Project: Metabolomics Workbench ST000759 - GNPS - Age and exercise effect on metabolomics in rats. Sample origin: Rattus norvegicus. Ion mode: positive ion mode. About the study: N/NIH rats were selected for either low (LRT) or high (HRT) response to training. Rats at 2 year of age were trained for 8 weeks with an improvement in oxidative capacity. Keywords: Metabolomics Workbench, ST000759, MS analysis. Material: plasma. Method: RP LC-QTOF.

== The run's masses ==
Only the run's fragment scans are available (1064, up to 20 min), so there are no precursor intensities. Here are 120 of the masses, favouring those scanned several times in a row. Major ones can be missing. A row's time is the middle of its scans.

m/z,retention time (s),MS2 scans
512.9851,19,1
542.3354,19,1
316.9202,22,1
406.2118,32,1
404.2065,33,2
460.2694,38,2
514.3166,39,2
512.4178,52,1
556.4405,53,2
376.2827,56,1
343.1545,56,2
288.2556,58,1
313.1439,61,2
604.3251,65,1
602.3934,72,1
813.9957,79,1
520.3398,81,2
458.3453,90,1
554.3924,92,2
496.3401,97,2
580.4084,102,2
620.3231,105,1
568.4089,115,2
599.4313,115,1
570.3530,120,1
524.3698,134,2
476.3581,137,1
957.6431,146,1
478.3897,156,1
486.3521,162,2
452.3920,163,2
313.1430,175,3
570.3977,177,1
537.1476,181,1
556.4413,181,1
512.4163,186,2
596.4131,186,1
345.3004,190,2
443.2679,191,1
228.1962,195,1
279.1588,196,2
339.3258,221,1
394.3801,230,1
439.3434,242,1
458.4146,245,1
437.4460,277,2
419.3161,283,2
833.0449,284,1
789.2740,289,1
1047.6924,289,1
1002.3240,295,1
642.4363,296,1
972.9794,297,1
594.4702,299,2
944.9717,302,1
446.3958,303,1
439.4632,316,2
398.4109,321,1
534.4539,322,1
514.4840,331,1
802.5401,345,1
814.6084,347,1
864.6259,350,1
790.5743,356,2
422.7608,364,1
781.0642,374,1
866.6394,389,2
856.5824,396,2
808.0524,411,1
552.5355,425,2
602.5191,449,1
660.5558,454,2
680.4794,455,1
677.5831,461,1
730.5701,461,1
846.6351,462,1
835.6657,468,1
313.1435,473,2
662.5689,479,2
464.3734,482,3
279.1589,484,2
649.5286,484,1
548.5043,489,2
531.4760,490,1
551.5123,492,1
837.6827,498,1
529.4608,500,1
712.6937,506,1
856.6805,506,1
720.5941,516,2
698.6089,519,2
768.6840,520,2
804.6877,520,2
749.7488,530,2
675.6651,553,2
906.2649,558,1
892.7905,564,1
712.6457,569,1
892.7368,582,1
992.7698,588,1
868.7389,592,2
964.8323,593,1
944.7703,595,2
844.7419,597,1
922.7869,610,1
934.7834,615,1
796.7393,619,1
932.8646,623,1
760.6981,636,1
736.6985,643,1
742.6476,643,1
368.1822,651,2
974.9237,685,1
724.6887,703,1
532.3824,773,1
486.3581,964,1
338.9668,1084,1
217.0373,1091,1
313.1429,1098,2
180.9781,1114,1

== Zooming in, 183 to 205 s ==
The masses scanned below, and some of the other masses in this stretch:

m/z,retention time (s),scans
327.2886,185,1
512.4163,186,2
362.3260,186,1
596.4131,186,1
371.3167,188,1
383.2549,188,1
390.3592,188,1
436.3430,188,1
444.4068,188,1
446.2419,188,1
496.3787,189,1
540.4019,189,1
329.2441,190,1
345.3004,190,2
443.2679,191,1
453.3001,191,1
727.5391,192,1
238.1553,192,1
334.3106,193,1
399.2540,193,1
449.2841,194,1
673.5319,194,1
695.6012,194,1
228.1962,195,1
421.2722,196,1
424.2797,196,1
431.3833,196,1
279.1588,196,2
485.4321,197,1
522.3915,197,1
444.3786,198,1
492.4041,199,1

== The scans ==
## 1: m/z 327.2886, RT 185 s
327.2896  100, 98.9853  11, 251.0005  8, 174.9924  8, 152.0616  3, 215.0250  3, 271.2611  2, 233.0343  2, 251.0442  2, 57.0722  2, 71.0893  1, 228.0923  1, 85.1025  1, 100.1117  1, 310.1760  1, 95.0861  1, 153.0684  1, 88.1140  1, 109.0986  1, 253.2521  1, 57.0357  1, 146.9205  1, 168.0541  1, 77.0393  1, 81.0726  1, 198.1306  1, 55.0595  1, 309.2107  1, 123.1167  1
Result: Fragments with one fitting formula: 100.1117 C6H14N+, 95.0861 C7H11+, 85.1025 C6H13+, 77.0393 C6H5+.

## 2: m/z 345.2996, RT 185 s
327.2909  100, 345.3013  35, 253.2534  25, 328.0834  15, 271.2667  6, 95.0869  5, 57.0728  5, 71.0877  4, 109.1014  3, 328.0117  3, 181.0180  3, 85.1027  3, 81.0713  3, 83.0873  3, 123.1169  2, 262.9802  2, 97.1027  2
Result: C20H41O4+; most likely C20H40O4 as [M+H]+. No structure assigned. A better scan would help confirm this.
Peaks: 253.2534 = C17H33O+ (loss of C3H8O3); 327.2909 = C20H39O3+ (loss of H2O); 345.3013 = C20H41O4+ (precursor)

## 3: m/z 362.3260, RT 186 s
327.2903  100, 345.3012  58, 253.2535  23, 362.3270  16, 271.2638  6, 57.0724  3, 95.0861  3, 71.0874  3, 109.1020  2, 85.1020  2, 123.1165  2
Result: Comes out with scan 2, and together they fit one molecule, C20H40O4, as [M+H]+ there and [M+NH4]+ here. Probably MG 17:0, C20H40O4, as [M+NH4]+.
Peaks: 253.2535 = C17H33O+; 271.2638 = C17H35O2+ (loss of C3H9NO2); 327.2903 = C20H39O3+ (loss of H2O + NH3); 345.3012 = C20H41O4+ (loss of NH3); 362.3270 = C20H44NO4+ (precursor)

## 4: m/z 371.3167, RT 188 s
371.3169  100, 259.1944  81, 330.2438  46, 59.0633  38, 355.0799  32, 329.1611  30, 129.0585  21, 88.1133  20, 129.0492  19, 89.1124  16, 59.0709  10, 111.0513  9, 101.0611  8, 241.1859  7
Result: Ion formula probably C22H43O4+. This spectrum alone may not be enough to confirm it.

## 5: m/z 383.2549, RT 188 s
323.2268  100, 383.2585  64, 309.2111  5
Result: Elutes with scan 3, and together they fit one molecule, C20H40O4, as [M+NH4]+ there and [M+K]+ here. That would make the ion C20H40KO4+.

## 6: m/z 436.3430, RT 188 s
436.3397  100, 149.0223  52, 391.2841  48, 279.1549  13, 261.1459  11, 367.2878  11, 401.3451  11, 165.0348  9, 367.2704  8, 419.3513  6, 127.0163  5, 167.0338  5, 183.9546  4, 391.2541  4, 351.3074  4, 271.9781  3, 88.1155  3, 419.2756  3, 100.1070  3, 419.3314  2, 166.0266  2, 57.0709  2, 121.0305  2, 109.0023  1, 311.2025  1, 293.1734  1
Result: The ion is C26H46NO4+. Likely class: Benzene and substituted derivatives.
Peaks: 149.0223 = C8H5O3+; 167.0338 = C8H7O4+; 367.2704 = C21H37NO4+•; 367.2878 = C25H37NO+•; 391.2841 = C24H39O4+ (loss of C2H7N); 436.3397 = C26H46NO4+ (precursor)

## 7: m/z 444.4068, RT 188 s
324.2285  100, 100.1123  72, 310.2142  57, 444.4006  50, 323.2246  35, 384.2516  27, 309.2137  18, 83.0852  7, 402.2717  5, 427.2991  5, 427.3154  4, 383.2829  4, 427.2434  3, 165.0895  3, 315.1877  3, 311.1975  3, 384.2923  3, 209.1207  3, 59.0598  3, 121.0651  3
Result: Fragments with one fitting formula: 100.1123 C6H14N+, 83.0852 C6H11+.

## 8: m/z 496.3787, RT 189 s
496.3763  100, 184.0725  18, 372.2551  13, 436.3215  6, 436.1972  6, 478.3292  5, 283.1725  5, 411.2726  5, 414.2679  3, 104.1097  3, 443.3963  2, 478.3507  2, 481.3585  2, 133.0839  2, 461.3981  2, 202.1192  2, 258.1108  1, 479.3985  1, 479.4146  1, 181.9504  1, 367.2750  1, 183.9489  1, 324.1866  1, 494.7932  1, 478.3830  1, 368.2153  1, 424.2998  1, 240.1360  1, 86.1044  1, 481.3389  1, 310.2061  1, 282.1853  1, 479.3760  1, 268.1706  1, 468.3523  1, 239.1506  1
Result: Ion formula probably C25H55NO6P+. A better scan would help confirm this.

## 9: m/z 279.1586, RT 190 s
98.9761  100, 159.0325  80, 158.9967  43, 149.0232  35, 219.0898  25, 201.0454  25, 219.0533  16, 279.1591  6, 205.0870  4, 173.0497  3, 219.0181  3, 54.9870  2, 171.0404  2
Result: Ion formula probably C16H23O4+. Possibly formed in the source. Much of the strong signal is not assigned to this ion.

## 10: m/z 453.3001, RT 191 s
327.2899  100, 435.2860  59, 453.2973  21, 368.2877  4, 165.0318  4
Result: C22H46O7P+; most likely C22H45O7P as [M+H]+. No structure assigned. Likely class: Glycerophospholipids.
Chance of each structure for C22H45O7P [M+H]+: CCCCCCCCCCCCCCCCC(=O)OCC(O)COP(=O)(OC)OC (in silico) 0.15; something else 0.85
Peaks: 327.2899 = C20H39O3+ (loss of C2H7O4P); 435.2860 = C22H44O6P+ (loss of H2O); 453.2973 = C22H46O7P+ (precursor)

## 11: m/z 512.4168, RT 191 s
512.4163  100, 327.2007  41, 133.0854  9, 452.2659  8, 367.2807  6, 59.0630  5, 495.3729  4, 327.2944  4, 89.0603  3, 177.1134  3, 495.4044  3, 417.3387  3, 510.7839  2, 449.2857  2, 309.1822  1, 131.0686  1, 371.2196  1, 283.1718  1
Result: C26H58NO8+; most likely C26H54O8 as [M+NH4]+. No structure assigned. Likely class: Organooxygen compounds. A better scan would help confirm this.
Chance of each structure for C26H54O8 [M+NH4]+: Dodecylheptaglycol, CCCCCCCCCCCCOCCOCCOCCOCCOCCOCCOCCO 0.14; CCCCCCCCCCC(C)OCCOCCOCCOCCOCCOCCOCCO (in silico) 0.06; CCCCCCCC(CCCC)OCCOCCOCCOCCOCCOCCOCCO 0.05; something else 0.75
Peaks: 89.0603 = C4H9O2+; 133.0854 = C6H13O3+; 177.1134 = C8H17O4+; 327.2007 = C14H31O8+ (loss of C12H27N); 512.4163 = C26H58NO8+ (precursor)

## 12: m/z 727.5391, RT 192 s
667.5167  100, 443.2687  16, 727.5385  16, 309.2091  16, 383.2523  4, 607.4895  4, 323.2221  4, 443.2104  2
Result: Precursor loses C2H4O2 to 667.5167. Formula candidates: C40H76N2O7P+, score 0.17.

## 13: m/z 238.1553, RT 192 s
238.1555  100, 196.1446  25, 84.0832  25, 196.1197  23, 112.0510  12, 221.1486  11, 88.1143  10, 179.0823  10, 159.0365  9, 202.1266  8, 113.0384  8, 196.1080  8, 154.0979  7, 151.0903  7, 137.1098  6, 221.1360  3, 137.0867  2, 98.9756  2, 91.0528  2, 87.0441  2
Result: Precursor loses C2H2O to 196.1446, C3H6 to 196.1080, C3H9N to 179.0823. Fragments with one fitting formula: 87.0441 C4H7O2+.

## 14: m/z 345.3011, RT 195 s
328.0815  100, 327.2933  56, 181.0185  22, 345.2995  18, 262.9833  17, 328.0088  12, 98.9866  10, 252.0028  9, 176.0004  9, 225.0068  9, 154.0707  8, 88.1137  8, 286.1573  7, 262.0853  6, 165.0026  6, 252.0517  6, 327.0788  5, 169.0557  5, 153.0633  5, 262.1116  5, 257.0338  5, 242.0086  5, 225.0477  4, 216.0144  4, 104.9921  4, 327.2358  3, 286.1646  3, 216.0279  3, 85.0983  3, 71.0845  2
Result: Elutes with scan 3, and together they fit one molecule, C20H40O4, as [M+NH4]+ there and [M+H]+ here. The ion is then C20H41O4+.

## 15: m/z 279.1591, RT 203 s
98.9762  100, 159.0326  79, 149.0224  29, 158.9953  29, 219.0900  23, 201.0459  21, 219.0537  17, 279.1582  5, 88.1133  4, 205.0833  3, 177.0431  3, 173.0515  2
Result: Likely calcium adduct ion: CaC10H27N2O4+.

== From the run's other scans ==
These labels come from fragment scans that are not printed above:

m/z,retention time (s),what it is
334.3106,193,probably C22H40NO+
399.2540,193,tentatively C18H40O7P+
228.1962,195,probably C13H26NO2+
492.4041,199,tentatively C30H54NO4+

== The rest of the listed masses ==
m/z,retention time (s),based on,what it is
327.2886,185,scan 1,no label
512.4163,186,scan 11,probably C26H54O8 [M+NH4]+
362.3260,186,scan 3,"likely MG 17:0, C20H40O4 [M+NH4]+"
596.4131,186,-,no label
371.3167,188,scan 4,tentatively C22H43O4+
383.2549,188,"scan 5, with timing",probably [M+K]+ of the molecule that gives 362.3260 (likely MG 17:0)
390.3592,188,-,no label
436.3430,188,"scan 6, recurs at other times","C26H46NO4+ (perhaps background, or a peak's tail)"
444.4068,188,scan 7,no label
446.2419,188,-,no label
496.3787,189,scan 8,tentatively C25H55NO6P+
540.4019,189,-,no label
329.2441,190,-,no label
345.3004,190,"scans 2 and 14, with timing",probably [M+H]+ of the molecule that gives 362.3260 (likely MG 17:0)
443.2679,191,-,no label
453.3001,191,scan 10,probably C22H45O7P [M+H]+
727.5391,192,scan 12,no label
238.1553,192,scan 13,no label
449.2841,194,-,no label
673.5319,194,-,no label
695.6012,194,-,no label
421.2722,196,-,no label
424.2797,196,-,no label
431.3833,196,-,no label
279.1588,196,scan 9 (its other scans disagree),tentatively C16H23O4+ (the spectrum may be mixed)
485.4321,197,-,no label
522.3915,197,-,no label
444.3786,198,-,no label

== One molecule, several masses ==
- At 186 s, 3 masses probably come from one molecule, likely MG 17:0 (C20H40O4): 362.3260 [M+NH4]+, 345.3004 [M+H]+ and 383.2549 [M+K]+.